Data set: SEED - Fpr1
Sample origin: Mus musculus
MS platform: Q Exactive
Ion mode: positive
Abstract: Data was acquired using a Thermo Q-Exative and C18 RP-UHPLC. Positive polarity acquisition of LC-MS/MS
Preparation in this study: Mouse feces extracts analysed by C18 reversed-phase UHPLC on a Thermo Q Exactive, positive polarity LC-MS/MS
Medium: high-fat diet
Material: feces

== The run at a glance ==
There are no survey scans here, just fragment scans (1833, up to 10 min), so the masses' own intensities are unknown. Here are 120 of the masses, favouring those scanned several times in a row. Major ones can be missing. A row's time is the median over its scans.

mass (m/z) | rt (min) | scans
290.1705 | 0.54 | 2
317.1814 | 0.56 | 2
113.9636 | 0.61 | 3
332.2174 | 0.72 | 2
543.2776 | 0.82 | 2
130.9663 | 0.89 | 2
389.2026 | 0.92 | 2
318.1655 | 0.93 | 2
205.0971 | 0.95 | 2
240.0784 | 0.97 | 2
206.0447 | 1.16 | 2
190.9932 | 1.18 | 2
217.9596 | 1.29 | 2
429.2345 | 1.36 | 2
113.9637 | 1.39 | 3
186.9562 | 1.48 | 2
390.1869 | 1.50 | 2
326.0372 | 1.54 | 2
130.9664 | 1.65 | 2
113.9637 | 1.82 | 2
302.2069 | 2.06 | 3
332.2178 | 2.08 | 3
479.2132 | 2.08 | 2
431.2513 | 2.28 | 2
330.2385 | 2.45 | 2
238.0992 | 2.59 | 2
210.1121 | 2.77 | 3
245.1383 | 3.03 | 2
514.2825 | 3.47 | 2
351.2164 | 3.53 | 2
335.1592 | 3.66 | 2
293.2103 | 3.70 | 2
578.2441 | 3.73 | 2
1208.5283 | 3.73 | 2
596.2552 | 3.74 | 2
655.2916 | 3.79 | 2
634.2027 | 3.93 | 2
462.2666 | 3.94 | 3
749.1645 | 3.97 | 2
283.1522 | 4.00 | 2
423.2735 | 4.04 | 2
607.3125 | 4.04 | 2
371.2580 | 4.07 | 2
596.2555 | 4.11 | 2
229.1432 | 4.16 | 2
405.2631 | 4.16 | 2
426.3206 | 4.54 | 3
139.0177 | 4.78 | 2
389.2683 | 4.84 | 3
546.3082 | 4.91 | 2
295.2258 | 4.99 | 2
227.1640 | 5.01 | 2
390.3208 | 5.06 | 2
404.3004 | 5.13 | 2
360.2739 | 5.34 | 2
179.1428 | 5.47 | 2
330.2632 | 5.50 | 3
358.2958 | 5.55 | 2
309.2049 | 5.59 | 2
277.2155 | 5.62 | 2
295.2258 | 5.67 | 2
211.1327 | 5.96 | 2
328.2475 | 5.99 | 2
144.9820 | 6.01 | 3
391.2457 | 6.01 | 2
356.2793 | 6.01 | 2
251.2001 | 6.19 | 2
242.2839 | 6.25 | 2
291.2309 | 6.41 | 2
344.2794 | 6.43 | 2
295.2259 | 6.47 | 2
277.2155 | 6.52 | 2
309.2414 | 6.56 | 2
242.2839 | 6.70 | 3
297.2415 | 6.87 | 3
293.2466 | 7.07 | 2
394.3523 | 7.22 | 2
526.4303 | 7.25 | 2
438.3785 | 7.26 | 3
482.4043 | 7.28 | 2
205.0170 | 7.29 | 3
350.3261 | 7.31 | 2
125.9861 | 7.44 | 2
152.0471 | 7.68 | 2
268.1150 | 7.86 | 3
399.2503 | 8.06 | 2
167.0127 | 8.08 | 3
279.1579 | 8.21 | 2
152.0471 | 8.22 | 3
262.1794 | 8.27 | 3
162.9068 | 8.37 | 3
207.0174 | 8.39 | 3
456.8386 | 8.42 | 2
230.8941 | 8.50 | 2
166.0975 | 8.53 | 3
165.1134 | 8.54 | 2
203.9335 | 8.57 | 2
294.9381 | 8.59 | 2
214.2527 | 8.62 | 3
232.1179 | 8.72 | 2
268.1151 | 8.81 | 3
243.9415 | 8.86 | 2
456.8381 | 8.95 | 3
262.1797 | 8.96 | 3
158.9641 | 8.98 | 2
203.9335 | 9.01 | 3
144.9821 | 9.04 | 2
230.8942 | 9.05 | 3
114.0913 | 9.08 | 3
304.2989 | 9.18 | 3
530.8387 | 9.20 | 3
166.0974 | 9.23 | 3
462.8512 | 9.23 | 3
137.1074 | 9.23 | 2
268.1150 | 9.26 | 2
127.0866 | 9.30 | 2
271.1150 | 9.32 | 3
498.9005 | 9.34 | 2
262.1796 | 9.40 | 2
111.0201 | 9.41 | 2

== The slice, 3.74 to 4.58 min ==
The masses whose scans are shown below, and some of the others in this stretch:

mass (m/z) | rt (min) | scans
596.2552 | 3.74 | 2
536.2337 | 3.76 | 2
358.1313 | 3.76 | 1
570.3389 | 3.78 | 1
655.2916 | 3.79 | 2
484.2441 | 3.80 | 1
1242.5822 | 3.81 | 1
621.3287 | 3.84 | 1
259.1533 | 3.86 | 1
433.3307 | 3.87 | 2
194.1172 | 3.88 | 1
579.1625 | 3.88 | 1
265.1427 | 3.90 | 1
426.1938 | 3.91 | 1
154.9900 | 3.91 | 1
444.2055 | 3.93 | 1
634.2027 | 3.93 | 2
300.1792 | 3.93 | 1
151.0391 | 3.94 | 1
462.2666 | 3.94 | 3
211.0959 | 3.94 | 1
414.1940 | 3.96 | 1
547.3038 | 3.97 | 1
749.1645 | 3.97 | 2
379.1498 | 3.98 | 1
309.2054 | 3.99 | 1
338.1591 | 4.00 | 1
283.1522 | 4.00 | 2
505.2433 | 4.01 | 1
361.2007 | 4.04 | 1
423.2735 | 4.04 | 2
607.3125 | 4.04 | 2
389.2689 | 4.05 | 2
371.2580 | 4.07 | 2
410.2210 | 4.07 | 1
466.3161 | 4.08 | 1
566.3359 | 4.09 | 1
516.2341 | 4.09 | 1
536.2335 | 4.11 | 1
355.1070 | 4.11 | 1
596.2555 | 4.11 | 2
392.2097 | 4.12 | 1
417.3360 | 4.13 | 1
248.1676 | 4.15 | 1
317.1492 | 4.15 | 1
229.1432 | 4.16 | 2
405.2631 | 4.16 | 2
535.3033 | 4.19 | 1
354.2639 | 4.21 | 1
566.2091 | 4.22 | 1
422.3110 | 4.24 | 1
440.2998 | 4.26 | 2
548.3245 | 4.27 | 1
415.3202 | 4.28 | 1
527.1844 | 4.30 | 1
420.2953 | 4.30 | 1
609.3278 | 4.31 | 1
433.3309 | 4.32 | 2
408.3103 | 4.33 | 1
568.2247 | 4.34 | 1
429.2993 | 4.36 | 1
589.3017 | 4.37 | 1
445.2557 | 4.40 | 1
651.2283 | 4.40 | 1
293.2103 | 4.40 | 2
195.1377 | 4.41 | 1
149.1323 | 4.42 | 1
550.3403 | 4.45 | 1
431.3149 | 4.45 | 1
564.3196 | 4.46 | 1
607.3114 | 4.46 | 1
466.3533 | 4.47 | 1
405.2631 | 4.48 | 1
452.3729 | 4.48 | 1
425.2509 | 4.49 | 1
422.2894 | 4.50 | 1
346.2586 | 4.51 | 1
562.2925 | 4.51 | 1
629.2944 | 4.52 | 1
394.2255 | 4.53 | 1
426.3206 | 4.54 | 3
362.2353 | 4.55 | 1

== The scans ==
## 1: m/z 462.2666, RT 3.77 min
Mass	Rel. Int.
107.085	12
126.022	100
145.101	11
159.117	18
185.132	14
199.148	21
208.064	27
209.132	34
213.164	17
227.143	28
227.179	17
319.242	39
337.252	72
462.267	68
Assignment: Ion formula probably C26H40NO4S+. Possibly formed in the source.
Fragment ions:
- 462.267 = C26H40NO4S+ precursor
- 337.252 = C24H33O+
- 319.242 = C24H31+
- 227.179 = C17H23+
- 227.143 = C16H19O+
- 213.164 = C16H21+
- 209.132 = C16H17+
- 208.064 = C7H14NO4S+
- 199.148 = C15H19+
- 185.132 = C14H17+
- 159.117 = C12H15+
- 145.101 = C11H13+
- 126.022 = C2H8NO3S+
- 107.085 = C8H11+

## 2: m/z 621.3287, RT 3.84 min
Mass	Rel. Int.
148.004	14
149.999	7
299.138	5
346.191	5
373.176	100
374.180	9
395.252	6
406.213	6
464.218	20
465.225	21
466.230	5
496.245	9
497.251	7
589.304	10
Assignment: Ion formula probably C34H45N4O7+.
Fragment ions:
- 589.304 = C33H41N4O6+
- 496.245 = C27H34N3O6+
- 464.218 = C26H30N3O5+
- 406.213 = C24H28N3O3+
- 373.176 = C20H25N2O5+
- 346.191 = C22H24N3O+
- 299.138 = C17H19N2O3+
Possible structures for C34H44N4O7 [M+H]+ (probability):
- CCC1=C(C)C(Cc2[nH]c(C=C3N=C(C=C4NC(=O)C(C)C4C(C)OC)C(C)=C3CCC(=O)O)c(CCC(=O)O)c2C)NC1=O (in silico), p=0.12
- something else, p=0.88

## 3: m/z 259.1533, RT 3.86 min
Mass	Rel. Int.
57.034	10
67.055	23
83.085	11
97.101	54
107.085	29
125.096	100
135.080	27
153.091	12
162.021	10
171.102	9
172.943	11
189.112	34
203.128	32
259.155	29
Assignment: Likely formula C13H22O5 ([M+H]+, ion C13H23O5+).
Fragment ions:
- 259.155 = C13H23O5+ precursor
- 203.128 = C10H19O4+
- 189.112 = C9H17O4+
- 171.102 = C9H15O3+
- 153.091 = C9H13O2+
- 135.080 = C9H11O+
- 125.096 = C8H13O+
- 107.085 = C8H11+
- 97.101 = C7H13+
- 83.085 = C6H11+
- 67.055 = C5H7+
- 57.034 = C3H5O+
Possible structures for C13H22O5 [M+H]+ (probability):
- COC(=O)CCCCCCCC(=O)OCC1CO1 (in silico), p=0.05
- 9-[(3-methyloxiran-2-yl)methoxy]-9-oxononanoic acid, CC1OC1COC(=O)CCCCCCCC(=O)O, p=0.04
- 10-(oxiran-2-ylmethoxy)-10-oxodecanoic acid, O=C(O)CCCCCCCCC(=O)OCC1CO1, p=0.03
- something else, p=0.88

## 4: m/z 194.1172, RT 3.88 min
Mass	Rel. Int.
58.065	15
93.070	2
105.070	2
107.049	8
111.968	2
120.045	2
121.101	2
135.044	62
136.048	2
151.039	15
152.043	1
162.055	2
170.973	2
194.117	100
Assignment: [M]+ of C11H16NO2; best candidate, uncertain: (4-carboxyphenyl)methyl-trimethylazanium, C[N+](C)(C)Cc1ccc(C(=O)O)cc1.
Fragment ions:
- 194.117 = C11H16NO2+ precursor
- 135.044 = C8H7O2+
- 107.049 = C7H7O+
- 58.065 = C3H8N+
Possible structures for C11H16NO2 [M]+ (probability):
- (4-carboxyphenyl)methyl-trimethylazanium, C[N+](C)(C)Cc1ccc(C(=O)O)cc1, p=0.55
- (3-carboxyphenyl)methyl-trimethylazanium, C[N+](C)(C)Cc1cccc(C(=O)O)c1, p=0.06
- something else, p=0.39

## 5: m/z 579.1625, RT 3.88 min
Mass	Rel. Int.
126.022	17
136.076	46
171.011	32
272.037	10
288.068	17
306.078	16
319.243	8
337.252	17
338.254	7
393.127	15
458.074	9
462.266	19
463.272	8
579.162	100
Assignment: Ion formula probably C30H31N2O6S2+. Likely class: Benzene and substituted derivatives.
Fragment ions:
- 579.162 = C30H31N2O6S2+ precursor
- 458.074 = C22H20NO6S2+
- 393.127 = C22H21N2O3S+
- 288.068 = C15H14NO3S+
- 171.011 = C7H7O3S+
- 136.076 = C8H10NO+
- 126.022 = C2H8NO3S+

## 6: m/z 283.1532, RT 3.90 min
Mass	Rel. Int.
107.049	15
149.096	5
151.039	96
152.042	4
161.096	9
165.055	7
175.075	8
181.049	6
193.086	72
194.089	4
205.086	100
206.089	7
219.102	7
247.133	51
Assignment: Likely formula C15H22O5 ([M+H]+, ion C15H23O5+).
Fragment ions:
- 247.133 = C15H19O3+
- 219.102 = C13H15O3+
- 205.086 = C12H13O3+
- 193.086 = C11H13O3+
- 181.049 = C9H9O4+
- 165.055 = C9H9O3+
- 161.096 = C11H13O+
- 151.039 = C8H7O3+
- 149.096 = C10H13O+
- 107.049 = C7H7O+

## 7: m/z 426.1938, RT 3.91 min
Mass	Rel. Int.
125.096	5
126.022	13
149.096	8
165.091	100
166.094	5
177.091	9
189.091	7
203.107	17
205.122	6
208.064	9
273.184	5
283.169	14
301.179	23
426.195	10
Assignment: Likely formula C21H31NO6S ([M+H]+, ion C21H32NO6S+).
Fragment ions:
- 426.195 = C21H32NO6S+ precursor
- 301.179 = C19H25O3+
- 283.169 = C19H23O2+
- 273.184 = C18H25O2+
- 208.064 = C7H14NO4S+
- 205.122 = C13H17O2+
- 203.107 = C13H15O2+
- 189.091 = C12H13O2+
- 177.091 = C11H13O2+
- 165.091 = C10H13O2+
- 149.096 = C10H13O+
- 126.022 = C2H8NO3S+
- 125.096 = C8H13O+

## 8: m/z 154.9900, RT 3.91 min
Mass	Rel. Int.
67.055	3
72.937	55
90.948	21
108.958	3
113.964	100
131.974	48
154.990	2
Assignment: Likely inorganic or metal-containing ion.

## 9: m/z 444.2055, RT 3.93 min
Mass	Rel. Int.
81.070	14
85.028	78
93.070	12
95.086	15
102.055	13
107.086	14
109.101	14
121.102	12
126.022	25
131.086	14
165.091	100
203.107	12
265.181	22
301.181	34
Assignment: Ion formula probably C21H34NO7S+. Another ion of the same compound would help confirm this.
Fragment ions:
- 301.181 = C19H25O3+
- 265.181 = C19H23N+•
- 203.107 = C13H15O2+
- 165.091 = C10H13O2+
- 131.086 = C10H11+
- 126.022 = C2H8NO3S+
- 121.102 = C9H13+
- 109.101 = C8H13+
- 107.086 = C8H11+
- 102.055 = C4H8NO2+
- 95.086 = C7H11+
- 93.070 = C7H9+
- 85.028 = C4H5O2+
- 81.070 = C6H9+

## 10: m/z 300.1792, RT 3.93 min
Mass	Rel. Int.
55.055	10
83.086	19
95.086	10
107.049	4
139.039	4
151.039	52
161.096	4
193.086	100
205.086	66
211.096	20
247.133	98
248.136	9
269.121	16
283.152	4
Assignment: Appears at about the same time as scan 6, and the two masses fit one molecule, C15H22O5, as [M+H]+ there and [M+NH4]+ here. So this ion is probably C15H26NO5+.
Fragment ions:
- 247.133 = C15H19O3+
- 211.096 = C11H15O4+
- 205.086 = C12H13O3+
- 161.096 = C11H13O+
- 151.039 = C8H7O3+
- 139.039 = C7H7O3+
- 95.086 = C7H11+
- 83.086 = C6H11+
- 55.055 = C4H7+

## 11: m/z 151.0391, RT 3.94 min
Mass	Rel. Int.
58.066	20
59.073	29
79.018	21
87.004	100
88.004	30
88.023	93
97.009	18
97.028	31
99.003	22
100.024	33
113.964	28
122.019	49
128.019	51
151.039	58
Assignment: Composition C8H7O3+; not identified further. Possibly formed in the source. Some main peaks are unassigned, so the spectrum may be mixed.

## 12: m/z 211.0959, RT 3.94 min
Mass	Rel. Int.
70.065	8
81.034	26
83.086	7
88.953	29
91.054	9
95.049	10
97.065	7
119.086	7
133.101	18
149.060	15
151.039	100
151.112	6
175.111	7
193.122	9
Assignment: Likely formula C11H14O4 ([M+H]+, ion C11H15O4+).
Fragment ions:
- 151.039 = C8H7O3+
- 149.060 = C9H9O2+
- 133.101 = C10H13+
- 119.086 = C9H11+
- 97.065 = C6H9O+
- 95.049 = C6H7O+
- 91.054 = C7H7+
- 83.086 = C6H11+
- 81.034 = C5H5O+

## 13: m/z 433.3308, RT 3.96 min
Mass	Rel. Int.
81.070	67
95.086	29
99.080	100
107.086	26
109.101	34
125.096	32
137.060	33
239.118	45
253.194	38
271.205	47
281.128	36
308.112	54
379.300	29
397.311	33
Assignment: Losses from the precursor: 2 H2O to 397.311, 3 H2O to 379.300. Fragments with one fitting formula: 137.060 C8H9O2+, 125.096 C8H13O+, 109.101 C8H13+, 107.086 C8H11+, 99.080 C6H11O+, 95.086 C7H11+, 81.070 C6H9+. No formula scored well. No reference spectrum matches.

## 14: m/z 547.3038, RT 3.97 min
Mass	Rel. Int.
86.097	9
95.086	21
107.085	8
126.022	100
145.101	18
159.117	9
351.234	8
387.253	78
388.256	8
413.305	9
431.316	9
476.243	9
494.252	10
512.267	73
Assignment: Ion formula probably C26H47N2O8S+.
Fragment ions:
- 512.267 = C26H42NO7S+
- 387.253 = C24H35O4+
- 351.234 = C21H35O2S+
- 159.117 = C12H15+
- 145.101 = C11H13+
- 126.022 = C2H8NO3S+
- 107.085 = C8H11+
- 95.086 = C7H11+
- 86.097 = C5H12N+

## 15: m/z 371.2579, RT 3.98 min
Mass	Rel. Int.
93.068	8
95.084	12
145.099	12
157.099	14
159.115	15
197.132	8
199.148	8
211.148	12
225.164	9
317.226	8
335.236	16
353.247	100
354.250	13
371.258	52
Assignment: Composition C24H35O3+; not identified further. Likely class: Steroids and steroid derivatives. A better scan would help confirm this.
Fragment ions:
- 371.258 = C24H35O3+ precursor
- 353.247 = C24H33O2+
- 335.236 = C24H31O+
- 317.226 = C24H29+
- 225.164 = C17H21+
- 211.148 = C16H19+
- 199.148 = C15H19+
- 197.132 = C15H17+

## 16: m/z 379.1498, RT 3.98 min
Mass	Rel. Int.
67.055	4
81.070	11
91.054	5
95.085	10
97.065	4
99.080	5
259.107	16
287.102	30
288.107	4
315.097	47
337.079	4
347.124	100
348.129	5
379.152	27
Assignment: Ion formula probably C18H23N2O7+.
Fragment ions:
- 379.152 = C18H23N2O7+ precursor
- 347.124 = C17H19N2O6+
- 315.097 = C16H15N2O5+
- 287.102 = C15H15N2O4+
- 259.107 = C14H15N2O3+
- 99.080 = C6H11O+
- 97.065 = C6H9O+
- 95.085 = C7H11+
- 91.054 = C7H7+
- 81.070 = C6H9+

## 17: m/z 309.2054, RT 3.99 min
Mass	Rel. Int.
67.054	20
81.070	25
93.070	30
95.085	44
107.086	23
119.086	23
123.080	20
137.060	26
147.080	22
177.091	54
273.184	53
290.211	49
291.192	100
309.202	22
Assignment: Composition C18H29O4+; not identified further.
Fragment ions:
- 273.184 = C18H25O2+
- 177.091 = C11H13O2+
- 147.080 = C10H11O+
- 137.060 = C8H9O2+
- 123.080 = C8H11O+
- 119.086 = C9H11+
- 107.086 = C8H11+
- 95.085 = C7H11+
- 93.070 = C7H9+
- 81.070 = C6H9+
- 67.054 = C5H7+

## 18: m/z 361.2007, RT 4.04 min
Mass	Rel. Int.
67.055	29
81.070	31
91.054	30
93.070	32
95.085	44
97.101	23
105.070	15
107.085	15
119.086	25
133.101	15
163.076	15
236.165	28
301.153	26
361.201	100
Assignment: Fragments with one fitting formula: 133.101 C10H13+, 119.086 C9H11+, 107.085 C8H11+, 105.070 C8H9+, 97.101 C7H13+, 95.085 C7H11+, 93.070 C7H9+, 91.054 C7H7+, 81.070 C6H9+, 67.055 C5H7+. No formula scored well. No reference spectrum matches.

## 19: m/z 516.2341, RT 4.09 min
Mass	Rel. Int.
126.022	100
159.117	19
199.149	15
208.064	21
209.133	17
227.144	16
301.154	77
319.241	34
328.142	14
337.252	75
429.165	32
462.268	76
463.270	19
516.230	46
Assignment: Fragments with one fitting formula: 159.117 C12H15+. No formula scored well. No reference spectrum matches.

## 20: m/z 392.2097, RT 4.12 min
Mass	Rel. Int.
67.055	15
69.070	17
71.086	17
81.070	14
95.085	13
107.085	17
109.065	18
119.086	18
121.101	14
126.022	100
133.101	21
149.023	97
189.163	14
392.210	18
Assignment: Tentatively the lipid FA 16:2;O2 amide of taurine (C18H33NO6S, [M+H]+).
Fragment ions:
- 392.210 = C18H34NO6S+ precursor
- 189.163 = C14H21+
- 149.023 = C8H5O3+
- 133.101 = C10H13+
- 126.022 = C2H8NO3S+
- 121.101 = C9H13+
- 119.086 = C9H11+
- 109.065 = C7H9O+
- 107.085 = C8H11+
- 95.085 = C7H11+
- 81.070 = C6H9+
- 71.086 = C5H11+
- 69.070 = C5H9+
- 67.055 = C5H7+

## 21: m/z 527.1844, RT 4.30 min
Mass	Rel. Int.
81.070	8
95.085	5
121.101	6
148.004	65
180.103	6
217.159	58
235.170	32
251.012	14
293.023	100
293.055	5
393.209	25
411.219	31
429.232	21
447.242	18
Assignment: Fragments with one fitting formula: 121.101 C9H13+, 95.085 C7H11+, 81.070 C6H9+. No formula scored well. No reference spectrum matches.

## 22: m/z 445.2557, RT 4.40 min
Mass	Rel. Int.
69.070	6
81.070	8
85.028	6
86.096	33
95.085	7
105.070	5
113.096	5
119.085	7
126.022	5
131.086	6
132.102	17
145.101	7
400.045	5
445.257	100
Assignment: Fragments with one fitting formula: 145.101 C11H13+, 132.102 C6H14NO2+, 131.086 C10H11+, 119.085 C9H11+, 113.096 C7H13O+, 105.070 C8H9+, 95.085 C7H11+, 86.096 C5H12N+, 85.028 C4H5O2+, 81.070 C6H9+, 69.070 C5H9+. No formula scored well. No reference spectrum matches.

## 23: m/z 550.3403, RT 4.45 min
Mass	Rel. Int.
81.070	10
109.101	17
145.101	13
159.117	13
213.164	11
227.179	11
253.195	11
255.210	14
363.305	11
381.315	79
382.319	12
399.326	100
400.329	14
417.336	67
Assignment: Likely formula C27H48O8S ([M+NH4]+, ion C27H52NO8S+).

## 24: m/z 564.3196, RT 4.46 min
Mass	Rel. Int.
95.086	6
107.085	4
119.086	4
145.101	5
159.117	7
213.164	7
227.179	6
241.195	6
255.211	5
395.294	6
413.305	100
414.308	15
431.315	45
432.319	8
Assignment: Likely formula C27H46O9S ([M+NH4]+, ion C27H50NO9S+).

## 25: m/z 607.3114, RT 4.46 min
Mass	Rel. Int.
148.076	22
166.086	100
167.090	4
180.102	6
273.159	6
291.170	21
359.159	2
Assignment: Ion formula probably C33H43N4O7+. Likely class: Tetrapyrroles and derivatives.
Fragment ions:
- 291.170 = C16H23N2O3+
- 273.159 = C16H21N2O2+
- 180.102 = C10H14NO2+
- 166.086 = C9H12NO2+
- 148.076 = C9H10NO+

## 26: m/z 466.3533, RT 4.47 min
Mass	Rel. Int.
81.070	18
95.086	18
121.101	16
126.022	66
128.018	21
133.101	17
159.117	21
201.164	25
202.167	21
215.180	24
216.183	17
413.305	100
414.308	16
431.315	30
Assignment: Ion formula probably C27H48NO5+. Likely class: Steroids and steroid derivatives.
Fragment ions:
- 431.315 = C27H43O4+
- 413.305 = C27H41O3+
- 215.180 = C16H23+
- 201.164 = C15H21+
- 159.117 = C12H15+
- 133.101 = C10H13+
- 121.101 = C9H13+
- 95.086 = C7H11+
- 81.070 = C6H9+

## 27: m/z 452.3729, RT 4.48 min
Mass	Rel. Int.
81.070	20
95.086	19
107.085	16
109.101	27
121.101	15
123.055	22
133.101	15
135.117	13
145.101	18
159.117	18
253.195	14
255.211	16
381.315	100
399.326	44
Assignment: Likely formula C27H46O4 ([M+NH4]+, ion C27H50NO4+). Likely class: Steroids and steroid derivatives.
Fragment ions:
- 399.326 = C27H43O2+
- 381.315 = C27H41O+
- 159.117 = C12H15+
- 145.101 = C11H13+
- 135.117 = C10H15+
- 133.101 = C10H13+
- 121.101 = C9H13+
- 109.101 = C8H13+
- 107.085 = C8H11+
- 95.086 = C7H11+
- 81.070 = C6H9+
Possible structures for C27H46O4 [M+NH4]+ (probability):
- 3alpha,7alpha,12alpha-trihydroxy-5beta-cholestan-26-al, CC(C=O)CCCC(C)C1CCC2C3C(O)CC4CC(O)CCC4(C)C3CC(O)C12C, p=0.12
- 5-Cholestene-3beta,7alpha,12alpha,25-tetrol, CC(CCCC(C)(C)O)C1CCC2C3C(O)C=C4CC(O)CCC4(C)C3CC(O)C12C, p=0.04
- CC(CCC(O)C(C)(C)O)C1CCC2C3C(O)CC4CC(=O)CCC4(C)C3CCC12C, p=0.03
- something else, p=0.81

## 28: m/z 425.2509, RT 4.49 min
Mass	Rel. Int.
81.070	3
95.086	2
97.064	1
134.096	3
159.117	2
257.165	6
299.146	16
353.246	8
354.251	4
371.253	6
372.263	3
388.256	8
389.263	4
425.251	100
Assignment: Composition C21H38NaO7+; not identified further. Another ion of the same compound would help confirm this.

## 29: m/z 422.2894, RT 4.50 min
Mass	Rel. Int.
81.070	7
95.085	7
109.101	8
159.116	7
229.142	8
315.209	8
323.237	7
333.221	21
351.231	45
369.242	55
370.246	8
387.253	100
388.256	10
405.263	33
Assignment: [M+NH4]+ of C24H36O5; a weak lead is 3a-7,12-diketo-cholanic-acid, CC(CCC(=O)O)C1CCC2C3C(=O)CC4CC(O)CCC4(C)C3CC(=O)C12C or something close to it. Likely class: Steroids and steroid derivatives.
Fragment ions:
- 405.263 = C24H37O5+
- 387.253 = C24H35O4+
- 369.242 = C24H33O3+
- 351.231 = C24H31O2+
- 333.221 = C24H29O+
- 323.237 = C23H31O+
- 229.142 = C12H21O4+
- 159.116 = C12H15+
- 109.101 = C8H13+
- 95.085 = C7H11+
- 81.070 = C6H9+
Possible structures for C24H36O5 [M+NH4]+ (probability):
- 3a-7,12-diketo-cholanic-acid, CC(CCC(=O)O)C1CCC2C3C(=O)CC4CC(O)CCC4(C)C3CC(=O)C12C, p=0.30
- 3alpha-Hydroxy-1,7-dioxo-5beta-cholan-24-oic Acid, CC(CCC(=O)O)C1CCC2C3C(=O)CC4CC(O)CC(=O)C4(C)C3CCC12C, p=0.05
- CC(CCC(=O)O)C1CCC2C3CC(=O)C4CC(=O)CCC4(C)C3CC(O)C12C, p=0.03
- something else, p=0.62

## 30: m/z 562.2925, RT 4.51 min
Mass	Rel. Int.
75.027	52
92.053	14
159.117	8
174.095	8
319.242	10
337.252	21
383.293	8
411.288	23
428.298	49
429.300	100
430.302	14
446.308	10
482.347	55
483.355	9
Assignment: Fragments with one fitting formula: 159.117 C12H15+. No formula scored well. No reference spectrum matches.

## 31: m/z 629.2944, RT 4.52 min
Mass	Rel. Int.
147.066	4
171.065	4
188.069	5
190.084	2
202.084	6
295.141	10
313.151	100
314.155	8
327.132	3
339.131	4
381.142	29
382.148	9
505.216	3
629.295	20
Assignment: Likely formula C33H42N4O7 ([M+Na]+, ion C33H42N4NaO7+). Likely class: Tetrapyrroles and derivatives.
Fragment ions:
- 629.295 = C33H42N4NaO7+ precursor
- 381.142 = C19H22N2NaO5+
- 295.141 = C16H20N2NaO2+
- 202.084 = C10H13NNaO2+
- 188.069 = C9H11NNaO2+

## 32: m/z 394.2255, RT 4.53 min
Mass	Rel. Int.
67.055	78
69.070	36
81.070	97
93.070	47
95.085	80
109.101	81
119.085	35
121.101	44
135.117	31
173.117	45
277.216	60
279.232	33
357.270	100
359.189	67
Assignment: Likely formula C18H32O6S ([M+NH4]+, ion C18H36NO6S+).
Fragment ions:
- 359.189 = C18H31O5S+
- 173.117 = C9H17O3+
- 135.117 = C10H15+
- 121.101 = C9H13+
- 119.085 = C9H11+
- 109.101 = C8H13+
- 95.085 = C7H11+
- 93.070 = C7H9+
- 81.070 = C6H9+
- 69.070 = C5H9+
- 67.055 = C5H7+

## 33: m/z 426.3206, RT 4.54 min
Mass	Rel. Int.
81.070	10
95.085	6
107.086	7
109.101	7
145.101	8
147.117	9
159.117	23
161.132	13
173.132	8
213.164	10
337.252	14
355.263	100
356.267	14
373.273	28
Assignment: [M+NH4]+ of C24H40O5, probably Muricholic acid, CC(CCC(=O)O)C1CCC2C3C(O)C(O)C4CC(O)CCC4(C)C3CCC12C. Likely class: Steroids and steroid derivatives.
Fragment ions:
- 373.273 = C24H37O3+
- 355.263 = C24H35O2+
- 337.252 = C24H33O+
- 213.164 = C16H21+
- 173.132 = C13H17+
- 161.132 = C12H17+
- 159.117 = C12H15+
- 147.117 = C11H15+
- 145.101 = C11H13+
- 109.101 = C8H13+
- 107.086 = C8H11+
- 95.085 = C7H11+
- 81.070 = C6H9+
Possible structures for C24H40O5 [M+NH4]+ (probability):
- Muricholic acid, CC(CCC(=O)O)C1CCC2C3C(O)C(O)C4CC(O)CCC4(C)C3CCC12C, p=0.73
- CC(CCC(=O)O)C1CCC2C3C(O)CC4CC(O)CCC4(C)C3C(O)CC12C, p=0.05
- something else, p=0.22

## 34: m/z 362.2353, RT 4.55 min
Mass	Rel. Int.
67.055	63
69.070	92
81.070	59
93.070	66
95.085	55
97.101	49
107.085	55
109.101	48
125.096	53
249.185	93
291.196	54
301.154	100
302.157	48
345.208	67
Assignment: Ion formula probably C18H36NO4S+. A better scan would help confirm this.
Fragment ions:
- 249.185 = C16H25O2+
- 125.096 = C8H13O+
- 109.101 = C8H13+
- 107.085 = C8H11+
- 97.101 = C7H13+
- 95.085 = C7H11+
- 93.070 = C7H9+
- 81.070 = C6H9+
- 69.070 = C5H9+
- 67.055 = C5H7+

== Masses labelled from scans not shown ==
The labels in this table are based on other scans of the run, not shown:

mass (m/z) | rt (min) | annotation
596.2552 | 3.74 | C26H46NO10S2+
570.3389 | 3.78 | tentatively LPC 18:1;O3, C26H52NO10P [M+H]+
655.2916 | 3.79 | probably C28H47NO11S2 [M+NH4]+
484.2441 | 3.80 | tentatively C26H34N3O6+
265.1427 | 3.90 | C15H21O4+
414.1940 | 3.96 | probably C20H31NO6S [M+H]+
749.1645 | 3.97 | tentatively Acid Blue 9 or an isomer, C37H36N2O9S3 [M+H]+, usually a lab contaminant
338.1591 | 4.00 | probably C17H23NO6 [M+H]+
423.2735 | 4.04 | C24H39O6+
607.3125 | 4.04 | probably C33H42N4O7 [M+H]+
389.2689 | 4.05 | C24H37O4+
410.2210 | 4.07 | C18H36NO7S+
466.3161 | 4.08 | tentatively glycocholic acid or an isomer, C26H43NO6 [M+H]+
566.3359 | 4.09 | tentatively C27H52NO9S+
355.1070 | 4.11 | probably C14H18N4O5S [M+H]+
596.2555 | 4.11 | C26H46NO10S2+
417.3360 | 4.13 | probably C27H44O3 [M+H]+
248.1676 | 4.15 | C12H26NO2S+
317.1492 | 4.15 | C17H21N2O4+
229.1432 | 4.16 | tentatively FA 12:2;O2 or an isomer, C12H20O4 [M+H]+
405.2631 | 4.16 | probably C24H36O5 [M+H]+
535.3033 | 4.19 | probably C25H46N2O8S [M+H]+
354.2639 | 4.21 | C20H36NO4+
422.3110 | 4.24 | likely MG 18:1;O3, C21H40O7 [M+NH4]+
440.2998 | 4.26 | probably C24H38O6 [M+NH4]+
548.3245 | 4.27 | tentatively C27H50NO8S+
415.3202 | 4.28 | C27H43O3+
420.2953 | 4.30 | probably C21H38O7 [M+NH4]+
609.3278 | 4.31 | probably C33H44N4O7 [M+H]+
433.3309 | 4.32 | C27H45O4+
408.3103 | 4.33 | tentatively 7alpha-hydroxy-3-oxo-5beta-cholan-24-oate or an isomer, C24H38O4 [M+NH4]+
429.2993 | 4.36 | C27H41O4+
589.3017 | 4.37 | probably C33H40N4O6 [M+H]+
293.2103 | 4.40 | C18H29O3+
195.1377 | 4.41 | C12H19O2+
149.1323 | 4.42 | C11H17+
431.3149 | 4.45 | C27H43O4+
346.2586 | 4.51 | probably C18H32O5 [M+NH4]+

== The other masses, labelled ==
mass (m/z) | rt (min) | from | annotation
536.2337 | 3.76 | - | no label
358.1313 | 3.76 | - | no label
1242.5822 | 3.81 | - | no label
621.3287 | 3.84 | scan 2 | tentatively C34H45N4O7+
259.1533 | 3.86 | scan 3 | probably C13H22O5 [M+H]+
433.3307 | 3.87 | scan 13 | no label
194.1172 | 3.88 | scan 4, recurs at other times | tentatively (4-carboxyphenyl)methyl-trimethylazanium, C11H16NO2 [M]+, usually a lab contaminant (perhaps background, or a peak's tail)
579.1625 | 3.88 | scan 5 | tentatively C30H31N2O6S2+
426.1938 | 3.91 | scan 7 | probably C21H31NO6S [M+H]+
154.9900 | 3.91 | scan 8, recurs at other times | probably an inorganic or metal-containing ion (perhaps background, or a peak's tail)
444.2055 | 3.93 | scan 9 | tentatively C21H34NO7S+
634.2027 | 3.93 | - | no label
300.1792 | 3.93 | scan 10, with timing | probably [M+NH4]+ of the molecule that gives 283.1522 (C15H22O5)
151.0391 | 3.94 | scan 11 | probably C8H7O3+ (the spectrum may be mixed)
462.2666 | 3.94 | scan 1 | tentatively C26H40NO4S+
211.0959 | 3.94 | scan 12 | probably C11H14O4 [M+H]+
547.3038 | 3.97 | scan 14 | tentatively C26H47N2O8S+
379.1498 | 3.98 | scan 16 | tentatively C18H23N2O7+
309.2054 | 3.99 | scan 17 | C18H29O4+
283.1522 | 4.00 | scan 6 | probably C15H22O5 [M+H]+
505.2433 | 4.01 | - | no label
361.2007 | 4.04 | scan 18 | no label
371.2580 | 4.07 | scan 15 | probably C24H35O3+
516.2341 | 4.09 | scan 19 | no label
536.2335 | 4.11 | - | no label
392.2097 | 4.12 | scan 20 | tentatively FA 16:2;O2 amide of taurine, C18H33NO6S [M+H]+
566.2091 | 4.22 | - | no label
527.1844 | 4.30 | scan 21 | no label
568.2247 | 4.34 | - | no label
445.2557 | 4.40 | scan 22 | no label
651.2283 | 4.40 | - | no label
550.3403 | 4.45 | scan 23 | probably C27H48O8S [M+NH4]+
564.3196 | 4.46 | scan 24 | probably C27H46O9S [M+NH4]+
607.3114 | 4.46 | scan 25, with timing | probably [M+H]+ of the molecule that gives 629.2944 (C33H42N4O7)
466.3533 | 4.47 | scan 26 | tentatively C27H48NO5+
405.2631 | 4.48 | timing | probably [M+H]+ of the molecule that gives 422.2894 (tentatively 3a-7,12-diketo-cholanic-acid or an isomer)
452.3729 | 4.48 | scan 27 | probably C27H46O4 [M+NH4]+
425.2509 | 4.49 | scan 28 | probably C21H38NaO7+
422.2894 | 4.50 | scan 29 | tentatively 3a-7,12-diketo-cholanic-acid or an isomer, C24H36O5 [M+NH4]+
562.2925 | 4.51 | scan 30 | no label
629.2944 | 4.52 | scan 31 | probably C33H42N4O7 [M+Na]+
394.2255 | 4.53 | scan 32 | probably C18H32O6S [M+NH4]+
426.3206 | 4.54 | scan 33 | likely Muricholic acid, C24H40O5 [M+NH4]+
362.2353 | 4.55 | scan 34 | tentatively C18H36NO4S+

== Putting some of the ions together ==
- At 4.00 min, 2 masses probably come from one molecule, C15H22O5: 283.1522 [M+H]+ and 300.1792 [M+NH4]+.
- At 4.50 min, 2 masses probably come from one molecule, tentatively 3a-7,12-diketo-cholanic-acid or an isomer (C24H36O5): 422.2894 [M+NH4]+ and 405.2631 [M+H]+.
- At 4.52 min, 2 masses probably come from one molecule, C33H42N4O7: 629.2944 [M+Na]+ and 607.3114 [M+H]+.